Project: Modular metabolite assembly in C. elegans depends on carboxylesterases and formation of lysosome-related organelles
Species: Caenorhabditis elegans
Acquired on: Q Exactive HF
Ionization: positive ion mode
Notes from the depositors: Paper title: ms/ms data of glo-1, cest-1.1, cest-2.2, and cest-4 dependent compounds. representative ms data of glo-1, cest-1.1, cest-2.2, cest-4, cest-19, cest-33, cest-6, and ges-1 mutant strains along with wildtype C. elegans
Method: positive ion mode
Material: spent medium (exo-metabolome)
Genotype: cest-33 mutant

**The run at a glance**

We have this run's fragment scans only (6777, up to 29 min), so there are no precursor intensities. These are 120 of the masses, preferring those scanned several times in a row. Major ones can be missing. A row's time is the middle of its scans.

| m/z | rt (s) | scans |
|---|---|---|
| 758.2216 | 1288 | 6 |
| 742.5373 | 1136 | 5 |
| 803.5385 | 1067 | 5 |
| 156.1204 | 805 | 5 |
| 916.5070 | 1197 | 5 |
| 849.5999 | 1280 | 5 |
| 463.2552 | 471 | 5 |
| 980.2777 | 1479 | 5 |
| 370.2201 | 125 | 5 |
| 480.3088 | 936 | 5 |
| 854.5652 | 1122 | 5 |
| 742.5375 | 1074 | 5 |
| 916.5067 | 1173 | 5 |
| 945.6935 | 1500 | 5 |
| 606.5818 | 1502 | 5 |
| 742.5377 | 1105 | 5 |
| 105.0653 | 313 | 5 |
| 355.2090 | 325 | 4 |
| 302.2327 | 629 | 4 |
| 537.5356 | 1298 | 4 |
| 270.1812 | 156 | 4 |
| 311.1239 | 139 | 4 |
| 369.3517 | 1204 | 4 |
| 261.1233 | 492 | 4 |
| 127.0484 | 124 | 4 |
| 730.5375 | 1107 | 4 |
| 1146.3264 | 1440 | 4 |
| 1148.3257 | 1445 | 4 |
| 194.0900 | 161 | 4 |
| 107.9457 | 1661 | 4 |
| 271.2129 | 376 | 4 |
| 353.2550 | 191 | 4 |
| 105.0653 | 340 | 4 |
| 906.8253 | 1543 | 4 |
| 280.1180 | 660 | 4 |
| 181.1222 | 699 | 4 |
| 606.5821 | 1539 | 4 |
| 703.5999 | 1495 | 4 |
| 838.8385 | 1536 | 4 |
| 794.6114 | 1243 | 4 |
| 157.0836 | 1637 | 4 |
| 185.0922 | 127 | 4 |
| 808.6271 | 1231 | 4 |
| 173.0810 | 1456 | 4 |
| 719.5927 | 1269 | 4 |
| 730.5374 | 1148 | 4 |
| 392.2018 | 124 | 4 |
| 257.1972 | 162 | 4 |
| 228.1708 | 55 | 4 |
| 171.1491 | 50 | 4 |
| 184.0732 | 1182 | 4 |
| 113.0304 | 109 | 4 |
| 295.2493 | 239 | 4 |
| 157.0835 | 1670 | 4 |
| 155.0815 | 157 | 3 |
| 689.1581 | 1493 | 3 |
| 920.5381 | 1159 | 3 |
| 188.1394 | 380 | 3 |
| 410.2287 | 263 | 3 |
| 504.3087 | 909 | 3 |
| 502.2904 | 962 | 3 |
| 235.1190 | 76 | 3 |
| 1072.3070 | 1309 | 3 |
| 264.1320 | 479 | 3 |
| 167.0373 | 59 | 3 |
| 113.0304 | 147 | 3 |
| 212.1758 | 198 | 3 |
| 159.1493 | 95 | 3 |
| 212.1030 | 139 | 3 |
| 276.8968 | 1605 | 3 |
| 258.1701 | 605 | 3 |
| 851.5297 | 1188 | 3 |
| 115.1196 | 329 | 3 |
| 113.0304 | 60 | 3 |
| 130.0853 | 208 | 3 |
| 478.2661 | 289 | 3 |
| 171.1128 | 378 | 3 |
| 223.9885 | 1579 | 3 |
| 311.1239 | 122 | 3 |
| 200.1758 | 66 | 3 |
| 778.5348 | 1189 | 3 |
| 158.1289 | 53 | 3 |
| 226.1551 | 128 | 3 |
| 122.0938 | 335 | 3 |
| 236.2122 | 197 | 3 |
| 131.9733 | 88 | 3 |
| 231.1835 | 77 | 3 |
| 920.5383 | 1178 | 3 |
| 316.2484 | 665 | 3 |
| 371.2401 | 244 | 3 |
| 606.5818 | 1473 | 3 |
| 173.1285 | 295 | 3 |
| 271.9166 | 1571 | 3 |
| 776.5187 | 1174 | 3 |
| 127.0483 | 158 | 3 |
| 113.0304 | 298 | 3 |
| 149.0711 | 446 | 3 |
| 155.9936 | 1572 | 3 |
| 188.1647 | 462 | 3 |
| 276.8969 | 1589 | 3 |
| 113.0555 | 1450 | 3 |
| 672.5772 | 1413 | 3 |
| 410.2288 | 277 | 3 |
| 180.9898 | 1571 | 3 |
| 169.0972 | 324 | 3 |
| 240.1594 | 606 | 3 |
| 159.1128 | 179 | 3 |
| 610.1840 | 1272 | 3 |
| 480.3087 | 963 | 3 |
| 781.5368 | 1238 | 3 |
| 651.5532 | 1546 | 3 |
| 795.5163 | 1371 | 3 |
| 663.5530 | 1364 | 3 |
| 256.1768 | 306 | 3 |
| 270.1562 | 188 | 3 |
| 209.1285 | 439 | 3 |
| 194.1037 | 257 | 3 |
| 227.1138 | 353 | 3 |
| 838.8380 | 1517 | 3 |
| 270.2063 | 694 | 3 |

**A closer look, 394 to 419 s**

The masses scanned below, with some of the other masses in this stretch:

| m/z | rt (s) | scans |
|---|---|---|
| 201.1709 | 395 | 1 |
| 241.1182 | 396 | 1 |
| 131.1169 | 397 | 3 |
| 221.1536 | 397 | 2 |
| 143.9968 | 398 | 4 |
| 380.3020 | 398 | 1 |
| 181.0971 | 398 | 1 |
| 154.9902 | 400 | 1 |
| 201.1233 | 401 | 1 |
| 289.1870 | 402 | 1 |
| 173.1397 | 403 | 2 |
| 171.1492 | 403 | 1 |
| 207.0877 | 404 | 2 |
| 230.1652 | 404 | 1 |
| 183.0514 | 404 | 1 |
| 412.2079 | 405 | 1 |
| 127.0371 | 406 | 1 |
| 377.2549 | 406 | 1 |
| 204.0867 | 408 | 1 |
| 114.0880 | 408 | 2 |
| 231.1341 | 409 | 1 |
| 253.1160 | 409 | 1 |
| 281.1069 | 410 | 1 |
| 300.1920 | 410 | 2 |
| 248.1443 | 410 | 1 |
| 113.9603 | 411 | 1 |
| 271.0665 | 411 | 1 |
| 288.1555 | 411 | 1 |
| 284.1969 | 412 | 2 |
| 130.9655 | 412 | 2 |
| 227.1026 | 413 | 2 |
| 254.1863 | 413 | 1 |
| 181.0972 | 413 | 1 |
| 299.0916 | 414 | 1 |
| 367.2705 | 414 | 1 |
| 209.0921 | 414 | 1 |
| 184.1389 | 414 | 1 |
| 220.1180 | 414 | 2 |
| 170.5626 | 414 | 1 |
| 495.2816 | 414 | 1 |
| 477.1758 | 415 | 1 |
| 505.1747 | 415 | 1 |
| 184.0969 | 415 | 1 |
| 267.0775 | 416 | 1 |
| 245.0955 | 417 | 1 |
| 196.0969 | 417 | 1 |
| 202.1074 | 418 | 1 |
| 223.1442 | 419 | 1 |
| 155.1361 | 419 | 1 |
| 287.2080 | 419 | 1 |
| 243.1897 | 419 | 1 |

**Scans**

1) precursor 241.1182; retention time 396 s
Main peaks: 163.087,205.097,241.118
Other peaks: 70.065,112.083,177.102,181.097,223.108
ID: Fragments: 223.108 C11H15N2O3+, 205.097 C11H13N2O2+, 181.097 C9H13N2O2+, 177.102 C10H13N2O+, 163.087 C9H11N2O+, 70.065 C4H8N+. Ion C11H17N2O4+, likely [M+H]+ of C11H16N2O4; structure open.

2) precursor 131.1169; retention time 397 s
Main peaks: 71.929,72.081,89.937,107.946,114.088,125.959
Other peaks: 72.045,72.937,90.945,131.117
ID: Small ions: 72.081 C4H10N+, 72.045 C3H6NO+.

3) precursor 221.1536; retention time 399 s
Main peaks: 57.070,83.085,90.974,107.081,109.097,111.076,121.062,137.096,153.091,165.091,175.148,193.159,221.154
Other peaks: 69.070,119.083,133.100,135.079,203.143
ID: Fragment formulas: 193.159 C13H21O+, 175.148 C13H19+, 165.091 C10H13O2+, 153.091 C9H13O2+, 137.096 C9H13O+, 57.070 C4H9+. Ion C14H21O2+, likely [M+H]+ of C14H20O2; structure open.
Ranked candidates for C14H20O2 [M+H]+: 2,6-Di-tert-butyl-1,4-benzoquinone, CC(C)(C)C1=CC(=O)C=C(C(C)(C)C)C1=O (0.22); 3,5-Di-tert-butyl-o-benzoquinone, CC(C)(C)C1=CC(=O)C(=O)C(C(C)(C)C)=C1 (0.07); CC(C)(C)C1=CC(=O)C(C(C)(C)C)=CC1=O (0.05); other (0.66)

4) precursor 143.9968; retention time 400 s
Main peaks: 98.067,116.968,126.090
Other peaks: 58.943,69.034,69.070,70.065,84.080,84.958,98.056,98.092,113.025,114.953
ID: Small ions: 69.034 C4H5O+.

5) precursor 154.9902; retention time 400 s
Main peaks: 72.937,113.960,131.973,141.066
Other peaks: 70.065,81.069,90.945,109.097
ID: Likely inorganic or metal-containing ion.

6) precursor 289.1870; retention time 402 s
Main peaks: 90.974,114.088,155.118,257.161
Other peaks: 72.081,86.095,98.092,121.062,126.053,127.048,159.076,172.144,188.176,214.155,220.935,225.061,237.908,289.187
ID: Composition C12H25N4O4+; not identified further. This scan alone may not settle the call.

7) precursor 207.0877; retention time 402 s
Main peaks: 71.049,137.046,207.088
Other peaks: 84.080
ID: Fragments: 137.046 C5H5N4O+, 71.049 C4H7O+. Ion C9H11N4O2+, likely [M+H]+ of C9H10N4O2; structure open. Class: Imidazopyrimidines.
Ranked candidates for C9H10N4O2 [M+H]+: CC(=O)CCn1cnc2c(=O)[nH]cnc21 (in silico) (0.06); CC(=O)CCn1cnc2nc[nH]c(=O)c21 (in silico) (0.05); other (0.89)

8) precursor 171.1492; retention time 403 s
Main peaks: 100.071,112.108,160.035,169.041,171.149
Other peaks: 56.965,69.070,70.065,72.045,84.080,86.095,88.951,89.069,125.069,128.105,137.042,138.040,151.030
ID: Fragments: 86.095 C5H12N+, 72.045 C3H6NO+. Ion C9H19N2O+, likely [M+H]+ of C9H18N2O; structure open. Some main peaks are unassigned, so the spectrum may be mixed.

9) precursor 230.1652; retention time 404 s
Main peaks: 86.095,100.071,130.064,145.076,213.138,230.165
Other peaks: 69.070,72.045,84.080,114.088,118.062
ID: Composition C14H20N3+; not identified further. This scan alone may not settle the call.

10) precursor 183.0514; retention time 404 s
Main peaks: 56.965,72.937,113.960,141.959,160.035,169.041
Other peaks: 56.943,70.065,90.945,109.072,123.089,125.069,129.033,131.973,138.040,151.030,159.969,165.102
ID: Small ions: 70.065 C4H8N+. Often a marker: 70.065 (proline immonium); isomers are possible.

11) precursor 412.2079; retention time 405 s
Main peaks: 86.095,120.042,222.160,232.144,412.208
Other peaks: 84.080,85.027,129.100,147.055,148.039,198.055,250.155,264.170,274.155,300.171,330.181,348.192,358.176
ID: Fragment formulas: 232.144 C13H18N3O+, 86.095 C5H12N+. Tentative composition C19H30N3O7+.

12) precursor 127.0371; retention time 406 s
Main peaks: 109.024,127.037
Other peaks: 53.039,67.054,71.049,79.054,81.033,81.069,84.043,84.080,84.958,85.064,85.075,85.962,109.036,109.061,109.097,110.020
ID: Small ions: 81.033 C5H5O+, 71.049 C4H7O+.

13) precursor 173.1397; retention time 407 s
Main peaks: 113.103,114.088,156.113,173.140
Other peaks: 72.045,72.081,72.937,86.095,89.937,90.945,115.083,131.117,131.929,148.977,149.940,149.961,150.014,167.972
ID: Tentative composition C7H17N4O+. This spectrum alone may not be enough to confirm it. Some main peaks are unassigned, so the spectrum may be mixed.

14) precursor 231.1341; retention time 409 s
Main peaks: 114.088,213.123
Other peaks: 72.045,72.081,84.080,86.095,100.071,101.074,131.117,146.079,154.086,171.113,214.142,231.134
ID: Tentative composition C10H19N2O4+. Another ion of the same compound would help confirm this.

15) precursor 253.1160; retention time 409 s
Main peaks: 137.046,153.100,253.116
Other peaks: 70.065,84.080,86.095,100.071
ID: Fragments: 153.100 C6H14N2NaO+, 86.095 C5H12N+, 84.080 C5H10N+, 70.065 C4H8N+. Ion C10H18N2NaO4+, likely [M+Na]+ of C10H18N2O4; structure open.
Ranked candidates for C10H18N2O4 [M+Na]+: CC(=O)NCCCCNC(=O)CCC(=O)O (in silico) (0.17); other (0.83)

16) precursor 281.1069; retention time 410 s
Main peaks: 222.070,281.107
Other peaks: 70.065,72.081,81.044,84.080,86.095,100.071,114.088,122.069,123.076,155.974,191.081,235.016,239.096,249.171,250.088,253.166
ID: Losses from the precursor: C2H2O to 239.096. Small ions: 81.044 C4H5N2+, 72.081 C4H10N+, 70.065 C4H8N+.

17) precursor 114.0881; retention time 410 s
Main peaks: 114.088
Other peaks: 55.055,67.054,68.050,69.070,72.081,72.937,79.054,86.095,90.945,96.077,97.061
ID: Losses from the precursor: NH3 to 97.061, H2O to 96.077.

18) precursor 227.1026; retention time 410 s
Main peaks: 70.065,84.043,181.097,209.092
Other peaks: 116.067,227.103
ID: Fragments: 209.092 C10H13N2O3+, 181.097 C9H13N2O2+, 84.043 C4H6NO+, 70.065 C4H8N+. Level 2: PyroGlu-Pro | C10H14N2O4 | [M+H]+ | O=C1CCC(C(=O)N2CCCC2C(=O)O)N1

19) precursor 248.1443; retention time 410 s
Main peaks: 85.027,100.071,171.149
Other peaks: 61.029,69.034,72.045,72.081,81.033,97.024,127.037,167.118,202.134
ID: Small ions: 72.081 C4H10N+, 69.034 C4H5O+.

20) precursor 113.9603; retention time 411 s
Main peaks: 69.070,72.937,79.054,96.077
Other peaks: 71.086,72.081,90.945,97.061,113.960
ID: Unknown.

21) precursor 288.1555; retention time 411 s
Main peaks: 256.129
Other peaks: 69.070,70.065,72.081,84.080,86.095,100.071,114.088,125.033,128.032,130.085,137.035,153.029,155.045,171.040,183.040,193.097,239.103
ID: Tentative composition C12H22N3O5+.

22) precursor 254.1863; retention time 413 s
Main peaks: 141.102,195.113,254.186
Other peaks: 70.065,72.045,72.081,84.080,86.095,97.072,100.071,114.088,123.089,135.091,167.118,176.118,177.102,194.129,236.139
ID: Tentative composition C13H24N3O2+. Another ion of the same compound would help confirm this.

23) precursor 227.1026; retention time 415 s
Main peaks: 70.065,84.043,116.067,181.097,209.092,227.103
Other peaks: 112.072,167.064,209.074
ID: Composition C10H15N2O4+; not identified further. Class: Carboxylic acids and derivatives. This scan alone may not settle the call.

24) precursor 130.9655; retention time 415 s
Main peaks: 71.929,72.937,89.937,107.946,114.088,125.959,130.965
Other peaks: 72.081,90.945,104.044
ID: Likely inorganic or metal-containing ion.

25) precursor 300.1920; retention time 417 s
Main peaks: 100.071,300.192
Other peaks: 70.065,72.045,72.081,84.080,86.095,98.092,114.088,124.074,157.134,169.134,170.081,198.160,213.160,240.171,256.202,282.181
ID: Assigned ions: 240.171 C12H22N3O2+, 213.160 C11H21N2O2+, 198.160 C10H20N3O+, 84.080 C5H10N+. Tentative composition C14H26N3O4+.

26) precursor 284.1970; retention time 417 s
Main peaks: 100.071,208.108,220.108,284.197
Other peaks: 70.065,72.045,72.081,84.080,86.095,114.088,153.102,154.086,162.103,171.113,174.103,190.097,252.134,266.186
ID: Tentative composition C14H26N3O3+. Another ion of the same compound would help confirm this.

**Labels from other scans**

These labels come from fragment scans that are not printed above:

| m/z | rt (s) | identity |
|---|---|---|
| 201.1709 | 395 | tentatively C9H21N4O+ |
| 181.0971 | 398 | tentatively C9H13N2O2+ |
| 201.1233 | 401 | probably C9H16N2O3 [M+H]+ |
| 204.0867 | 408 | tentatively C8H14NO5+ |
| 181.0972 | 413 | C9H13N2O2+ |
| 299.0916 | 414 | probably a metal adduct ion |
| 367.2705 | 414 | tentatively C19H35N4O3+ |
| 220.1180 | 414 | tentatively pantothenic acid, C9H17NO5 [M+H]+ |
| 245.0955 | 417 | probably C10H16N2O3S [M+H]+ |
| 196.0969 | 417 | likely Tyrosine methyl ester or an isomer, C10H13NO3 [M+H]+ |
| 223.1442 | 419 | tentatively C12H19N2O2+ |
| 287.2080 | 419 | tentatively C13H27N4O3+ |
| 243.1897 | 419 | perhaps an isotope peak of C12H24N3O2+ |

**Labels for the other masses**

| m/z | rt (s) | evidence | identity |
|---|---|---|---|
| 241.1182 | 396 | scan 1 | probably C11H16N2O4 [M+H]+ |
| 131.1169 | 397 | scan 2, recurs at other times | unlabelled (perhaps background, or a peak's tail) |
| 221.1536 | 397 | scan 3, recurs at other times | probably C14H20O2 [M+H]+ (perhaps background, or a peak's tail) |
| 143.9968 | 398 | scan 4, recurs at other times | unlabelled (perhaps background, or a peak's tail) |
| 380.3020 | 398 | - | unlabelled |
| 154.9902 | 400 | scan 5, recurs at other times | probably an inorganic or metal-containing ion (perhaps background, or a peak's tail) |
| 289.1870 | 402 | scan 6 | probably C12H25N4O4+ |
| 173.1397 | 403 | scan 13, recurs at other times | tentatively C7H17N4O+ (the spectrum may be mixed) (perhaps background, or a peak's tail) |
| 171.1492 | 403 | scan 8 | probably C9H18N2O [M+H]+ (the spectrum may be mixed) |
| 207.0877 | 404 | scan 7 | probably C9H10N4O2 [M+H]+ |
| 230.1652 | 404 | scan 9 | probably C14H20N3+ |
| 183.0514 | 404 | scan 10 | unlabelled |
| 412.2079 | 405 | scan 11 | tentatively C19H30N3O7+ |
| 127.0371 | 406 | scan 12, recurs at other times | unlabelled (perhaps background, or a peak's tail) |
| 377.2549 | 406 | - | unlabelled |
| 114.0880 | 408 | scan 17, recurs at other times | unlabelled (perhaps background, or a peak's tail) |
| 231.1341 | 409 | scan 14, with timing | probably [M+H]+ of the molecule that gives 253.1160 (C10H18N2O4) |
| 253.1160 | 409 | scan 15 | probably C10H18N2O4 [M+Na]+ |
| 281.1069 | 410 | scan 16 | unlabelled |
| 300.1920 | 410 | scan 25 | tentatively C14H26N3O4+ |
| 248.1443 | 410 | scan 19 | unlabelled |
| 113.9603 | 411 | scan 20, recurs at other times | unlabelled (perhaps background, or a peak's tail) |
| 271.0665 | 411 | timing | probably [M+2Na-H]+ of the molecule that gives 227.1026 (putatively PyroGlu-Pro) |
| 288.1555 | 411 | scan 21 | tentatively C12H22N3O5+ |
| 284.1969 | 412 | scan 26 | tentatively C14H26N3O3+ |
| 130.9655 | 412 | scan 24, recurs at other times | probably an inorganic or metal-containing ion (perhaps background, or a peak's tail) |
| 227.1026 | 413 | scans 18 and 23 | putatively PyroGlu-Pro, C10H14N2O4 [M+H]+ |
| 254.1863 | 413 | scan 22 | tentatively C13H24N3O2+ |
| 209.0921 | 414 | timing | probably [M+H-H2O]+ of the molecule that gives 227.1026 (putatively PyroGlu-Pro) |
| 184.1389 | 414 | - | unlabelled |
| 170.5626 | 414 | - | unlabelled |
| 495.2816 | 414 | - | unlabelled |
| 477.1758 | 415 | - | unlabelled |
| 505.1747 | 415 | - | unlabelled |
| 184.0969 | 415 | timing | probably [M+H-2H2O]+ of the molecule that gives 220.1180 (tentatively pantothenic acid) |
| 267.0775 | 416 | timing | probably [M+Na]+ of the molecule that gives 245.0955 (C10H16N2O3S) |
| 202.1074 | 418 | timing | probably [M+H-H2O]+ of the molecule that gives 220.1180 (tentatively pantothenic acid) |
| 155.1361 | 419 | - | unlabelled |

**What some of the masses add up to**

- At 409 s, 2 masses probably come from one molecule, C10H18N2O4: 253.1160 [M+Na]+ and 231.1341 [M+H]+.
- At 413 s, 3 masses probably come from one molecule, putatively PyroGlu-Pro (C10H14N2O4): 227.1026 [M+H]+, 209.0921 [M+H-H2O]+ and 271.0665 [M+2Na-H]+.
- At 414 s, 3 masses probably come from one molecule, tentatively pantothenic acid (C9H17NO5): 220.1180 [M+H]+, 202.1074 [M+H-H2O]+ and 184.0969 [M+H-2H2O]+.
- At 417 s, 2 masses probably come from one molecule, C10H16N2O3S: 245.0955 [M+H]+ and 267.0775 [M+Na]+.